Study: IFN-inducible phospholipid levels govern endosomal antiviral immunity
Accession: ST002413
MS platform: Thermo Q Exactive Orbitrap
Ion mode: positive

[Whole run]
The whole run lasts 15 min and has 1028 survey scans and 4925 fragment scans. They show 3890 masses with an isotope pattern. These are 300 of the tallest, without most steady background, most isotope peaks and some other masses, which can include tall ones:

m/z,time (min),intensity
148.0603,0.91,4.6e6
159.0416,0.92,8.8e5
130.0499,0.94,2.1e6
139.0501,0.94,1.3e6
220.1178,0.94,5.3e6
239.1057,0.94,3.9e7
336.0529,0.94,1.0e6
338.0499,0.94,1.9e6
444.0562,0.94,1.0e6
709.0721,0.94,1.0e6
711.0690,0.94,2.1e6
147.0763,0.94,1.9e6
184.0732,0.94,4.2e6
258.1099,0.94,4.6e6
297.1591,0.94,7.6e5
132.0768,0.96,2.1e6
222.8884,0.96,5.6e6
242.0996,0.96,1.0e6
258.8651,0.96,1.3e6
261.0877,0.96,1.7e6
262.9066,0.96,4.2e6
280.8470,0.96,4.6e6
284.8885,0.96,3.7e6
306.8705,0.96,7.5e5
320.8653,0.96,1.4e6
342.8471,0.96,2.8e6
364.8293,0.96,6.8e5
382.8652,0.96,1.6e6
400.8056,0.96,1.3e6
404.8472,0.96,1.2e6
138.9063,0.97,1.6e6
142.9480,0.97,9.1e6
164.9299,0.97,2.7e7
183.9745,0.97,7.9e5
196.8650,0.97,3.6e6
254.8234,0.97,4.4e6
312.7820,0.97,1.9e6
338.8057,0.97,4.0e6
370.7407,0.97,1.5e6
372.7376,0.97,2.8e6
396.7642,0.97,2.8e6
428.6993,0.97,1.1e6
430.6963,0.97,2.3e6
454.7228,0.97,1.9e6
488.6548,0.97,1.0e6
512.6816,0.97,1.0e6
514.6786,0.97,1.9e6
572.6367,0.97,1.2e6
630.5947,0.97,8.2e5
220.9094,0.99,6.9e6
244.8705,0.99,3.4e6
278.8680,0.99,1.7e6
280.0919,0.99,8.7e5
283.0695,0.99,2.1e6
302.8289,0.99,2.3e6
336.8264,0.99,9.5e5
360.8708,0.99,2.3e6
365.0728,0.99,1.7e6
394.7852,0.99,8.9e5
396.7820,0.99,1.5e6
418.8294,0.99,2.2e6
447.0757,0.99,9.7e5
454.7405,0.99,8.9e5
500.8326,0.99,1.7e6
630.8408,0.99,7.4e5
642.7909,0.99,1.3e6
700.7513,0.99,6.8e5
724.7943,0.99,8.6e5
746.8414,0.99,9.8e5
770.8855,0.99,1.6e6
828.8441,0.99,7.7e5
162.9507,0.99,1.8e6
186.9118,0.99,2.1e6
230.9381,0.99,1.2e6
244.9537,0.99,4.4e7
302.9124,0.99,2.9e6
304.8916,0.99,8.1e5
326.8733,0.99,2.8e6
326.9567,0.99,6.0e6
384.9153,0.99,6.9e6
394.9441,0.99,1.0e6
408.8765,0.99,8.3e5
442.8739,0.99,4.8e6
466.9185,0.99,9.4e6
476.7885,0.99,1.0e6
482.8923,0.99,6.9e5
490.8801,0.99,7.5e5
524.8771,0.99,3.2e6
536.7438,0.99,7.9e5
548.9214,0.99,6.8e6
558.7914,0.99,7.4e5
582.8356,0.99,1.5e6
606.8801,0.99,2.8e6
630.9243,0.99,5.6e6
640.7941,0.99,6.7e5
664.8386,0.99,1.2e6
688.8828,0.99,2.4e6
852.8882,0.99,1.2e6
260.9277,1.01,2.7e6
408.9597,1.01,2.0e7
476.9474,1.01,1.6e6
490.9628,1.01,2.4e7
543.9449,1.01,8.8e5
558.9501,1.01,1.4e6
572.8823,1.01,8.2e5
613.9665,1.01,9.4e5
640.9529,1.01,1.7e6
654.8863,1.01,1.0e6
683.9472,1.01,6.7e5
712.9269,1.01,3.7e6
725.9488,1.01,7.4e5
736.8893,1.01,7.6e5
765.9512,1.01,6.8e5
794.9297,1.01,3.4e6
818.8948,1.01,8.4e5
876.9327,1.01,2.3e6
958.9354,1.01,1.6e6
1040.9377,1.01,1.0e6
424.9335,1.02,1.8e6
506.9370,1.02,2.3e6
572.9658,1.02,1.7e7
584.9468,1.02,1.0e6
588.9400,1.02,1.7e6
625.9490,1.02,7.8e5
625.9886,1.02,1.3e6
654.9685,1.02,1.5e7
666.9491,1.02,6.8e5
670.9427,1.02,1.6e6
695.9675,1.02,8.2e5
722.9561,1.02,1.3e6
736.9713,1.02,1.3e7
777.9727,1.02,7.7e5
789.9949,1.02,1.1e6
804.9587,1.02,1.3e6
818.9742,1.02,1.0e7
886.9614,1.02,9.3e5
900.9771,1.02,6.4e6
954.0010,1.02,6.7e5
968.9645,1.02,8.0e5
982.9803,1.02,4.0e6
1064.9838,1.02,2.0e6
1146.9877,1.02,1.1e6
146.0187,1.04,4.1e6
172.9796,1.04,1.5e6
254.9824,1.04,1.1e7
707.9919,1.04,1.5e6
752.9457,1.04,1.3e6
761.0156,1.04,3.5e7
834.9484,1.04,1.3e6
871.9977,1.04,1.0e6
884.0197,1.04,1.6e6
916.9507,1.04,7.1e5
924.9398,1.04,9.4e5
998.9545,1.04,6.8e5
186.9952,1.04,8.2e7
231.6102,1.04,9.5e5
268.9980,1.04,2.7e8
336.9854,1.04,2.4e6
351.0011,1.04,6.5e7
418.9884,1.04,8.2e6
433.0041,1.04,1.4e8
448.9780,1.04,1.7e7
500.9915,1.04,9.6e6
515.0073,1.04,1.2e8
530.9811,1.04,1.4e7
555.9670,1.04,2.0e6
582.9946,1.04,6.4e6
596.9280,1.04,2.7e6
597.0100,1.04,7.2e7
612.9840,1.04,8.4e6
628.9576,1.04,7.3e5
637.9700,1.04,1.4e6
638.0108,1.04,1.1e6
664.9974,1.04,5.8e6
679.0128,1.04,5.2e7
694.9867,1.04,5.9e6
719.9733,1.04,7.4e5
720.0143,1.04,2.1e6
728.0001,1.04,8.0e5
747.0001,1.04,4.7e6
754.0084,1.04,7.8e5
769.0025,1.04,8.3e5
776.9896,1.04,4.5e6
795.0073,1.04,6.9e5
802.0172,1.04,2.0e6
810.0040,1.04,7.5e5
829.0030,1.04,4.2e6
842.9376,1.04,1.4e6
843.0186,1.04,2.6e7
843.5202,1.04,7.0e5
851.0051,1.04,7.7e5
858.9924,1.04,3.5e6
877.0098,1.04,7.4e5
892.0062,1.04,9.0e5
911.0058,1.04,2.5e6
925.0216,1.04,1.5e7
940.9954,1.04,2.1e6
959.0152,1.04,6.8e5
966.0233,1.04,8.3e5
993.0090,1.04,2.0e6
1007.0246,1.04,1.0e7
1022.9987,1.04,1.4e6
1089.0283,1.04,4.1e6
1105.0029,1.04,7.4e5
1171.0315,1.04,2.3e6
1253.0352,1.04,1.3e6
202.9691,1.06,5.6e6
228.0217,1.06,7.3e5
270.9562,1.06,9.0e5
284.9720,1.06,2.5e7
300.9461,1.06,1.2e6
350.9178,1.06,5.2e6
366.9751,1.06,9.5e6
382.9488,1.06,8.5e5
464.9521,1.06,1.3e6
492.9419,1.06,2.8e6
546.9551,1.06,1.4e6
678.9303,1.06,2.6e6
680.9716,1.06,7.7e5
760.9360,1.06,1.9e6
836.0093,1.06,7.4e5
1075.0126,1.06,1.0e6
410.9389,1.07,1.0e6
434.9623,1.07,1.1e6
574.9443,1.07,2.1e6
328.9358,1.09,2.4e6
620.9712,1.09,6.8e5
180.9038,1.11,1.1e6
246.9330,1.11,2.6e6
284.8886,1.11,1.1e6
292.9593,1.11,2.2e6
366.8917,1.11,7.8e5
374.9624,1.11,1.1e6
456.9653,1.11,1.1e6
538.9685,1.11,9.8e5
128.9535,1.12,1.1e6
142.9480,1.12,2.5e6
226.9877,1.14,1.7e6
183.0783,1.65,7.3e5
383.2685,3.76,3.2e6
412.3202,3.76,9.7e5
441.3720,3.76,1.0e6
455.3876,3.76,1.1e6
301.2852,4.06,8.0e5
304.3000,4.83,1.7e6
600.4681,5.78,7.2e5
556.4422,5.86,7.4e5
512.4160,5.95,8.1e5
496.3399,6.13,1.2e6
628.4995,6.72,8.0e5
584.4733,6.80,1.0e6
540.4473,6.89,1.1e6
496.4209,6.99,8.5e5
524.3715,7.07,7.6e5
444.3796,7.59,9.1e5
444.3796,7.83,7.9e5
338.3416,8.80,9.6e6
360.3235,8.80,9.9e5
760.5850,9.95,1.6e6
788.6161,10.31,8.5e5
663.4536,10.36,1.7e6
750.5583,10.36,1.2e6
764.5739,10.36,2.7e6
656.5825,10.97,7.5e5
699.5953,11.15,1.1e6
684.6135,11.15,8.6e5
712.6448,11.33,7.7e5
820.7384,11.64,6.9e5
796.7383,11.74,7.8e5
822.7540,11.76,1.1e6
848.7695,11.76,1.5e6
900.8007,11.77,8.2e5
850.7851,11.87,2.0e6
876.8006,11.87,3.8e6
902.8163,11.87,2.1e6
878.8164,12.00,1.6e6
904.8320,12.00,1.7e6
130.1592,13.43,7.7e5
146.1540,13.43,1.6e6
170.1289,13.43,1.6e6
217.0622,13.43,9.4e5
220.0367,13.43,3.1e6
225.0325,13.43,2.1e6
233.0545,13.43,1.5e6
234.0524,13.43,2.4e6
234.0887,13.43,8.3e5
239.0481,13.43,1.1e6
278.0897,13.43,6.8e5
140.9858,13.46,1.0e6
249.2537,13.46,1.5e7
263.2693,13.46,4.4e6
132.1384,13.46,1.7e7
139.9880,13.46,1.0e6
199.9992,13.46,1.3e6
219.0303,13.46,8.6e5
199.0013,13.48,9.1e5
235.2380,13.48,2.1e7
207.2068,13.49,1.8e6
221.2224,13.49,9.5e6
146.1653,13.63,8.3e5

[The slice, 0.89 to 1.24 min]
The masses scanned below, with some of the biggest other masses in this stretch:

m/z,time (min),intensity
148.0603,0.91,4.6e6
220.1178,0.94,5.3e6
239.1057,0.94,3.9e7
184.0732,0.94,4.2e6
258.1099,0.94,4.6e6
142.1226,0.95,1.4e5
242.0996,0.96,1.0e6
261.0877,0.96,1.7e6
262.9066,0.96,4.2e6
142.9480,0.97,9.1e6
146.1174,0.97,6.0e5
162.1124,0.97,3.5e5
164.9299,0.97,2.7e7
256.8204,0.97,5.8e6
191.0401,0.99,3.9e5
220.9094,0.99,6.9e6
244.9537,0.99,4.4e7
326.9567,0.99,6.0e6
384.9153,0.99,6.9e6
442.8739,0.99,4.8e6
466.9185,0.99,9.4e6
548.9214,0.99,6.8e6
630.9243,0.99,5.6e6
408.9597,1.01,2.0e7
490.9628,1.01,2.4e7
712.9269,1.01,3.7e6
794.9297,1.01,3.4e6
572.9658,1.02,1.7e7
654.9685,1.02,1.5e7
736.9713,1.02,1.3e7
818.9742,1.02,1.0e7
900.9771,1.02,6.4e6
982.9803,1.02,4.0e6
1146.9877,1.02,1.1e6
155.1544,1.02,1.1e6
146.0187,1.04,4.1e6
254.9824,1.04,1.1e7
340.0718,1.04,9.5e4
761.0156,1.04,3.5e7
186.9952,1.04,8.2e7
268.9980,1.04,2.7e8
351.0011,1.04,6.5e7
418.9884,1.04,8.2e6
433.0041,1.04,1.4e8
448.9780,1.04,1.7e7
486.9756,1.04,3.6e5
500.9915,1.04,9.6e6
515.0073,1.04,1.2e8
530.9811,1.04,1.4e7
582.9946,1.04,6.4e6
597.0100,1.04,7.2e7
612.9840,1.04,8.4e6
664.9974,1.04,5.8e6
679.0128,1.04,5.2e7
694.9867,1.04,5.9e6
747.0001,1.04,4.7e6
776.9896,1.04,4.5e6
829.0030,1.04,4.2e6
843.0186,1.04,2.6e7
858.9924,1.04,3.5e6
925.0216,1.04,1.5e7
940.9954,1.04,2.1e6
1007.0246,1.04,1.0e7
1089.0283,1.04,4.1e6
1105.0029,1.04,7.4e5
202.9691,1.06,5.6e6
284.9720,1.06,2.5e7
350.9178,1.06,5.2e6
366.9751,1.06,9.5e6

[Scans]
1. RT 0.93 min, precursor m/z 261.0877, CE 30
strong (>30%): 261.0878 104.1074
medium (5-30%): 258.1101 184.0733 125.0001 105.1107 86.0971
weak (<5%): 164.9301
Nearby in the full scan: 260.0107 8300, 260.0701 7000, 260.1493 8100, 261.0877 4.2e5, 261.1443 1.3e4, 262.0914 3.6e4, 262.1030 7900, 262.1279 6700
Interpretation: C8H18N2O4S, seen as [M+Na]+; assigned to 4-(2-Hydroxyethyl)-1-piperazineethanesulfonic acid, O=S(=O)(O)CCN1CCN(CCO)CC1. Likely class: Diazinanes. Another ion of the same compound would help confirm this.
Annotated peaks: 86.0971 C5H12N+ | 104.1074 C5H14NO+ | 261.0878 C8H18N2NaO4S+ (precursor)

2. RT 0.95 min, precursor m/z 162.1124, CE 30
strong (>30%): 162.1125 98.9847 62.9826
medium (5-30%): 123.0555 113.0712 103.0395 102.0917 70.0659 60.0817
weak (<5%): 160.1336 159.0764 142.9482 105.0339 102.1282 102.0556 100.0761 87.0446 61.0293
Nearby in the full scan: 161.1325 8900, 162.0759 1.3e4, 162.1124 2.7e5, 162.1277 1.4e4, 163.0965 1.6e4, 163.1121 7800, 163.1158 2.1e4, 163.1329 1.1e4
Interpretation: Ion formula C7H16NO3+; adduct and structure open.

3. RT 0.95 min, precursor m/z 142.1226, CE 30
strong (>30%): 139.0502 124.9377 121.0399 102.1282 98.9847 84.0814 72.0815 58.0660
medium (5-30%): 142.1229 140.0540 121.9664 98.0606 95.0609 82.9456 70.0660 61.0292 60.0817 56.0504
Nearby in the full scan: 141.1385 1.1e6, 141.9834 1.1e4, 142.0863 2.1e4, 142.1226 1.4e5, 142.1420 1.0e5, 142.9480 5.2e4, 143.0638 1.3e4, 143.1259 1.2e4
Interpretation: Ion C8H16NO+, likely [M+H]+ of C8H15NO; structure open. The spectrum may be mixed.
Annotated peaks: 56.0504 C3H6N+ | 58.0660 C3H8N+ | 60.0817 C3H10N+ | 70.0660 C4H8N+ | 72.0815 C4H10N+ | 84.0814 C5H10N+ | 98.0606 C5H8NO+ | 142.1229 C8H16NO+ (precursor)

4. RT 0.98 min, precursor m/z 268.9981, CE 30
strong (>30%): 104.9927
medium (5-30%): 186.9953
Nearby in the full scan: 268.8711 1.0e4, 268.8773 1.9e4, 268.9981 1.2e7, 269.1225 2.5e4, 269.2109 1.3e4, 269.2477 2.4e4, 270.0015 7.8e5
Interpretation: Probably not a sample metabolite as such: salt cluster ion, C6H9O6Na4+.

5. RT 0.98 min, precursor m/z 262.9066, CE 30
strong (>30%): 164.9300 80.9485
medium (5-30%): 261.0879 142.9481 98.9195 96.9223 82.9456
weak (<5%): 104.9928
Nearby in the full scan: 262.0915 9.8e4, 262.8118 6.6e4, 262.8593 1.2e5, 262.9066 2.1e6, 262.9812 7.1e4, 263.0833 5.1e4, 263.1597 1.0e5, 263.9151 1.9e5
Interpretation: Likely inorganic or metal-containing ion.

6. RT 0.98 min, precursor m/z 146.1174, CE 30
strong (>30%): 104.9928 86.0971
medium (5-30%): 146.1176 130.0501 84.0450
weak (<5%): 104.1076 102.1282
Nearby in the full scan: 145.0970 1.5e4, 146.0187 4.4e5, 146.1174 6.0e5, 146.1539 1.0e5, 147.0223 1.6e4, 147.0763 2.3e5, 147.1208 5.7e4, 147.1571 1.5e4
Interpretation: Ion formula C7H16NO2+; adduct and structure open. Much of the strong signal is not assigned to this ion.

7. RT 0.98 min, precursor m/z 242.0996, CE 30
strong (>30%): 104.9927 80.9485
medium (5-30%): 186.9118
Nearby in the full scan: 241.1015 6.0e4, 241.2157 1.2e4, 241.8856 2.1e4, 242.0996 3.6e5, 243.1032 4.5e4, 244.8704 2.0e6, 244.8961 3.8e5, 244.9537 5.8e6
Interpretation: Ion formula probably C9H17NNaO5+. Another ion of the same compound would help confirm this. Much of the strong signal is not assigned to this ion.

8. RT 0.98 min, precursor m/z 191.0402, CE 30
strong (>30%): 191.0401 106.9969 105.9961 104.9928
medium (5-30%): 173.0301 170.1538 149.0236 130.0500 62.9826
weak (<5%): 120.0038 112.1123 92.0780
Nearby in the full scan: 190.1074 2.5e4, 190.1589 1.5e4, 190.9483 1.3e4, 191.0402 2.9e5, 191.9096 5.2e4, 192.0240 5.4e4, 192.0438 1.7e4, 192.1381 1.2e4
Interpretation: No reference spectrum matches. No confident formula. Mass differences fit H2O to 173.0301.

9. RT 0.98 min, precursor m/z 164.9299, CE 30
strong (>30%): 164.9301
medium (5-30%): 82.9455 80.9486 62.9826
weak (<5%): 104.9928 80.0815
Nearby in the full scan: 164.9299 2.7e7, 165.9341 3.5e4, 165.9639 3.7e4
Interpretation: Likely inorganic or metal-containing ion.

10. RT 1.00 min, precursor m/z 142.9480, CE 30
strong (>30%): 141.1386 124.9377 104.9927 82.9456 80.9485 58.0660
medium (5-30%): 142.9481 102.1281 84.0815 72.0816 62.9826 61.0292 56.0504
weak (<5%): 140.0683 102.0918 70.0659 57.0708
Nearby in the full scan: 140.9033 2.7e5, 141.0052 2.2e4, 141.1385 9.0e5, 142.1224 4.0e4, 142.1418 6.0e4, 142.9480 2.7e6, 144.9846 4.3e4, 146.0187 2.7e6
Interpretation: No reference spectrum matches. No confident formula. Mass differences fit H2O to 124.9377.

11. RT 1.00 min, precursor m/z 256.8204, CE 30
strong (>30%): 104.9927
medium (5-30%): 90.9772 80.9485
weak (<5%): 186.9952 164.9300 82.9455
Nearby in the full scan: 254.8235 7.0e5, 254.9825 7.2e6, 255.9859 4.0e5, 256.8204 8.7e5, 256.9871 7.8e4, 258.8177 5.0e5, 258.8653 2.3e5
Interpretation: Likely inorganic or metal-containing ion.

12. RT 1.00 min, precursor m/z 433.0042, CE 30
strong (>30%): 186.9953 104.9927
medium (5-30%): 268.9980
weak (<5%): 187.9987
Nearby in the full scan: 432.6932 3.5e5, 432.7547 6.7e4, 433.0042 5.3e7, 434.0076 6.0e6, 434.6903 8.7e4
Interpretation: Probably not a sample metabolite as such: salt cluster ion, C10H15O10Na6+.

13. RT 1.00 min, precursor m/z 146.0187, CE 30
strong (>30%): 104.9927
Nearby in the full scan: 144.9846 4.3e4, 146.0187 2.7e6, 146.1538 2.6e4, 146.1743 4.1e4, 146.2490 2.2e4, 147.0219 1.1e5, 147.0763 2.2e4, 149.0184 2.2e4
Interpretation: Probably not a sample metabolite as such: salt cluster ion, C4H6NO2Na2+.

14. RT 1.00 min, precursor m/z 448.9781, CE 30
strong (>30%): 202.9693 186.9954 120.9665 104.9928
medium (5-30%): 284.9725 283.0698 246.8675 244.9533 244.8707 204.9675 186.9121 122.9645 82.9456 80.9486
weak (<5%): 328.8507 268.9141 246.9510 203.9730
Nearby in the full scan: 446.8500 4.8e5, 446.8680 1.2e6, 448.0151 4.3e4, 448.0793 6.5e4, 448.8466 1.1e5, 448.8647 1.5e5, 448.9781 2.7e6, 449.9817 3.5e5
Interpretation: Likely inorganic or metal-containing ion.

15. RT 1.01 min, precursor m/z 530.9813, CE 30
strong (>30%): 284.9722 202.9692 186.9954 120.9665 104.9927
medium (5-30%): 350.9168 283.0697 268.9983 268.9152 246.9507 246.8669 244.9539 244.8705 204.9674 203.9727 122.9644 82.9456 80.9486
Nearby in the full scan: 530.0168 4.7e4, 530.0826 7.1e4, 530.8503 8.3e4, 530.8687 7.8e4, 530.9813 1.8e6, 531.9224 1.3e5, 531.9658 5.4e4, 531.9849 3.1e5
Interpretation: Likely inorganic or metal-containing ion.

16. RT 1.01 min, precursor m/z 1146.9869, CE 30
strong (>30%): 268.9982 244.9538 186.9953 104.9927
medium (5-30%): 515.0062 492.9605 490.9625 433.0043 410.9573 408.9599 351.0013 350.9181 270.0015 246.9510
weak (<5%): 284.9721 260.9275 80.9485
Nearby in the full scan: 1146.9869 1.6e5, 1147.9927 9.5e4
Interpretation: Probably not a sample metabolite as such: salt cluster ion, C26H39O26ClNa15+.

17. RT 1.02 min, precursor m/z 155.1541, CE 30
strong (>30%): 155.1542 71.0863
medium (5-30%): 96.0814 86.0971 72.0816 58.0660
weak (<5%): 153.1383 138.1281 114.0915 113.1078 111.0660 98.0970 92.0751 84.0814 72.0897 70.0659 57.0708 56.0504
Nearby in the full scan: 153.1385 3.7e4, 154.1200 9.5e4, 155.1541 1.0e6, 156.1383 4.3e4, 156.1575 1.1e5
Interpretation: Ion formula C9H19N2+; adduct and structure open.
Annotated peaks: 56.0504 C3H6N+ | 57.0708 C4H9+ | 58.0660 C3H8N+ | 70.0659 C4H8N+ | 71.0863 C5H11+ | 72.0816 C4H10N+ | 84.0814 C5H10N+ | 86.0971 C5H12N+ | 96.0814 C6H10N+ | 98.0970 C6H12N+ | 138.1281 C9H16N+ | 155.1542 C9H19N2+ (precursor)

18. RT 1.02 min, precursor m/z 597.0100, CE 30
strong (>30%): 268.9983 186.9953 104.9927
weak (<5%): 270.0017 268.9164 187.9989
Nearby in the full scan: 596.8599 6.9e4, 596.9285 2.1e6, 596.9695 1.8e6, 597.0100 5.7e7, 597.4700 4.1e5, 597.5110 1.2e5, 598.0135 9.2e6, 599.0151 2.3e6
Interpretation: Probably not a sample metabolite as such: salt cluster ion, C14H21O14Na8+.

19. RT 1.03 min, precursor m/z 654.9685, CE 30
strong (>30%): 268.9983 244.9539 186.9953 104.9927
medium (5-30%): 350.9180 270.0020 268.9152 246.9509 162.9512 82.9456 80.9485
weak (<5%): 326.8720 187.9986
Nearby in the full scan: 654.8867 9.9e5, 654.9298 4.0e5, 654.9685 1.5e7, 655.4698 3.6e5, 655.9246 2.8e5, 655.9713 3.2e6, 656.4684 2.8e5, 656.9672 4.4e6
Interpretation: Probably not a sample metabolite as such: salt cluster ion, C14H21O14ClNa9+.

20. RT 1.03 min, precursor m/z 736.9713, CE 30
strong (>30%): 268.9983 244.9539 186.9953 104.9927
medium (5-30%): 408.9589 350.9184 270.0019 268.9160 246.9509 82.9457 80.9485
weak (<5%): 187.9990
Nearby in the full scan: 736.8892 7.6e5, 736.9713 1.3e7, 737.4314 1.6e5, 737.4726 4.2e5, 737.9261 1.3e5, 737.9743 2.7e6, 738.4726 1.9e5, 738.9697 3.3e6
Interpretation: Probably not a sample metabolite as such: salt cluster ion, C16H24O16ClNa10+.

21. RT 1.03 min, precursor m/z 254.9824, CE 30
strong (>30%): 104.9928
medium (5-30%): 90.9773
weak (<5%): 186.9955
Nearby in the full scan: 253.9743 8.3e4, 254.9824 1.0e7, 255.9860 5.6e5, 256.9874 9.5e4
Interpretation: Probably not a sample metabolite as such: salt cluster ion, C5H7O6Na4+.

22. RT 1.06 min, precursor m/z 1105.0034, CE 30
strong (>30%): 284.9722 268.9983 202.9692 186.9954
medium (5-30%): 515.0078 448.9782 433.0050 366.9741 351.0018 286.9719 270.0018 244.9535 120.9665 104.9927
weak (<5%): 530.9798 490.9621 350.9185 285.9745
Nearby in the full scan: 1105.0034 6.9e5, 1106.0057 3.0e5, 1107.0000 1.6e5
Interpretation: Probably not a sample metabolite as such: salt cluster ion, C26H39O26Na13K+.

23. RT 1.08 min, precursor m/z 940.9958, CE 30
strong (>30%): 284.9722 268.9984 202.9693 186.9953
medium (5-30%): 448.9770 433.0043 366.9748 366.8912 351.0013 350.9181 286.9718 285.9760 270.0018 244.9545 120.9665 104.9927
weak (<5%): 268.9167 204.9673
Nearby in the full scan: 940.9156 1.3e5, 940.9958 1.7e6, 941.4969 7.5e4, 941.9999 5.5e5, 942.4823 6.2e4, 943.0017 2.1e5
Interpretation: Probably not a sample metabolite as such: salt cluster ion, C20H33O24PNa11+.

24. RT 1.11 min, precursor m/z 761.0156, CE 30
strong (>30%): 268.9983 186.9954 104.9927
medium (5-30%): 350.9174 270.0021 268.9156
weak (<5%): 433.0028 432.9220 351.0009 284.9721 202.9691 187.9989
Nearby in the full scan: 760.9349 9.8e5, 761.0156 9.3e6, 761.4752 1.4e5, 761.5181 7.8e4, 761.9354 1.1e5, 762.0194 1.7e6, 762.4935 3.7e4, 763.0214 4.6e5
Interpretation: Probably not a sample metabolite as such: salt cluster ion, C18H27O18Na10+.

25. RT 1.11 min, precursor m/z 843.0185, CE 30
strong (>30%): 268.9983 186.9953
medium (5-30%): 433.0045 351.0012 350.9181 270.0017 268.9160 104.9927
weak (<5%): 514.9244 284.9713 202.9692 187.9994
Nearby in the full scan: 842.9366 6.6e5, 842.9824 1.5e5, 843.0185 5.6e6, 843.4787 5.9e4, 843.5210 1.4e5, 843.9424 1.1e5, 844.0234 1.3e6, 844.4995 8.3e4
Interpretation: Probably not a sample metabolite as such: salt cluster ion, C20H30O20Na11+.

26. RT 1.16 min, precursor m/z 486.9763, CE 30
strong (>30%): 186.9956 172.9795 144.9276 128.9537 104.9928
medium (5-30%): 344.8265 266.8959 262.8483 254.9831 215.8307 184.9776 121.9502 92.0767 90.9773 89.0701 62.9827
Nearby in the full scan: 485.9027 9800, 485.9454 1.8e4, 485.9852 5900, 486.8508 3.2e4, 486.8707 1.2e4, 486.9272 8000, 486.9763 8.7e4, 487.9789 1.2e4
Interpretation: Likely inorganic or metal-containing ion.

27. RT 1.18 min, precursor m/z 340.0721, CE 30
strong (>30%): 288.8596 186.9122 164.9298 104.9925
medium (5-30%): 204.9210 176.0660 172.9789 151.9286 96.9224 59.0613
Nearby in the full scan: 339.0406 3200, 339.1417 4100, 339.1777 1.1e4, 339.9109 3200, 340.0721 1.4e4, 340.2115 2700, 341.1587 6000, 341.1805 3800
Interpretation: Likely inorganic or metal-containing ion.

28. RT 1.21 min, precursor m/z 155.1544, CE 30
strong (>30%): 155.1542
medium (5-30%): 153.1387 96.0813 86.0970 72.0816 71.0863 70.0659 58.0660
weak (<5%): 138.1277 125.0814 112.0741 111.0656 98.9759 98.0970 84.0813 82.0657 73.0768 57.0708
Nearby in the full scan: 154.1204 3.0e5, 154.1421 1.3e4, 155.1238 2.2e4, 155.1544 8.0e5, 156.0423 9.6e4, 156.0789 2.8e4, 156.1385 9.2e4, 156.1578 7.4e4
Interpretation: Ion formula C9H19N2+; adduct and structure open.
Annotated peaks: 57.0708 C4H9+ | 58.0660 C3H8N+ | 70.0659 C4H8N+ | 71.0863 C5H11+ | 72.0816 C4H10N+ | 73.0768 C3H9N2+ | 82.0657 C5H8N+ | 84.0813 C5H10N+ | 86.0970 C5H12N+ | 96.0813 C6H10N+ | 98.0970 C6H12N+ | 138.1277 C9H16N+ | 155.1542 C9H19N2+ (precursor)

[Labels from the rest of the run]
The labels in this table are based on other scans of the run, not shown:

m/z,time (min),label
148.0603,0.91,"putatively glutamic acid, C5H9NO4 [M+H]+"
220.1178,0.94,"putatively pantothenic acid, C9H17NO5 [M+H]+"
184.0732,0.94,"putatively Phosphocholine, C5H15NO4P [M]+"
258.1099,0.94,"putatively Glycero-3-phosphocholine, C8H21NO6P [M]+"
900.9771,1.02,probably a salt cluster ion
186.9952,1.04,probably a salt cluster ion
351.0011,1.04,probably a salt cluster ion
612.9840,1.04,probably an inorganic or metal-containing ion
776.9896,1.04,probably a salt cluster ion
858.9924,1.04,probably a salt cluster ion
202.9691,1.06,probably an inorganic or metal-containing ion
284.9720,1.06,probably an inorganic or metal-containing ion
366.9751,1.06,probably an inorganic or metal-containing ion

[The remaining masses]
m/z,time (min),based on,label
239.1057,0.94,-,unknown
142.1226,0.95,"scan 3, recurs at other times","probably C8H15NO [M+H]+ (the spectrum may be mixed) (perhaps background, or a peak's tail)"
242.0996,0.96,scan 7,tentatively C9H17NNaO5+ (the spectrum may be mixed)
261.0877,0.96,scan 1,"likely 4-(2-Hydroxyethyl)-1-piperazineethanesulfonic acid, C8H18N2O4S [M+Na]+, usually a lab contaminant"
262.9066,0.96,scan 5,probably an inorganic or metal-containing ion
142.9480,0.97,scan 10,unknown
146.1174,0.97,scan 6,probably C7H16NO2+ (the spectrum may be mixed)
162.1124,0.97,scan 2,probably C7H16NO3+
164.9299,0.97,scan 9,probably an inorganic or metal-containing ion
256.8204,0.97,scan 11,probably an inorganic or metal-containing ion
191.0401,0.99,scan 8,unknown
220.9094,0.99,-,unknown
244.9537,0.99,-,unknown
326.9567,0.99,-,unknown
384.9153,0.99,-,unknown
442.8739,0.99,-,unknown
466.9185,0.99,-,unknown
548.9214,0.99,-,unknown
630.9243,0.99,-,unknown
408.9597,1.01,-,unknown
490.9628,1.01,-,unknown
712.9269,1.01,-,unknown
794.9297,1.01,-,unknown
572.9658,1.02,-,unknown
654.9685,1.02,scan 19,probably a salt cluster ion
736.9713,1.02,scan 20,probably a salt cluster ion
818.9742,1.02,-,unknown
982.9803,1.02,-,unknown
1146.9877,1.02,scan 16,probably a salt cluster ion
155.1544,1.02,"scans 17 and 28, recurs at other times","C9H19N2+ (perhaps background, or a peak's tail)"
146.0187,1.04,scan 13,probably a salt cluster ion
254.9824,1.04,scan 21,probably a salt cluster ion
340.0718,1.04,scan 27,probably an inorganic or metal-containing ion
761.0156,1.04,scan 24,probably a salt cluster ion
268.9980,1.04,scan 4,probably a salt cluster ion
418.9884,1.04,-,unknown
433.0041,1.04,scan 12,probably a salt cluster ion
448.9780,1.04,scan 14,probably an inorganic or metal-containing ion
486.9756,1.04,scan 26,probably an inorganic or metal-containing ion
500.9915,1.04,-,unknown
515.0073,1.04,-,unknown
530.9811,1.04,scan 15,probably an inorganic or metal-containing ion
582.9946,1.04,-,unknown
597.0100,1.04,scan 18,probably a salt cluster ion
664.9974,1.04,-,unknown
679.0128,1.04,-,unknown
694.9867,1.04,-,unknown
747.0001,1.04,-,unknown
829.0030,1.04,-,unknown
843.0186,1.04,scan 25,probably a salt cluster ion
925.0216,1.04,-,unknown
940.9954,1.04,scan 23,probably a salt cluster ion
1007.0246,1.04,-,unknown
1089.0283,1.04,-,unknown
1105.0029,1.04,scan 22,probably a salt cluster ion
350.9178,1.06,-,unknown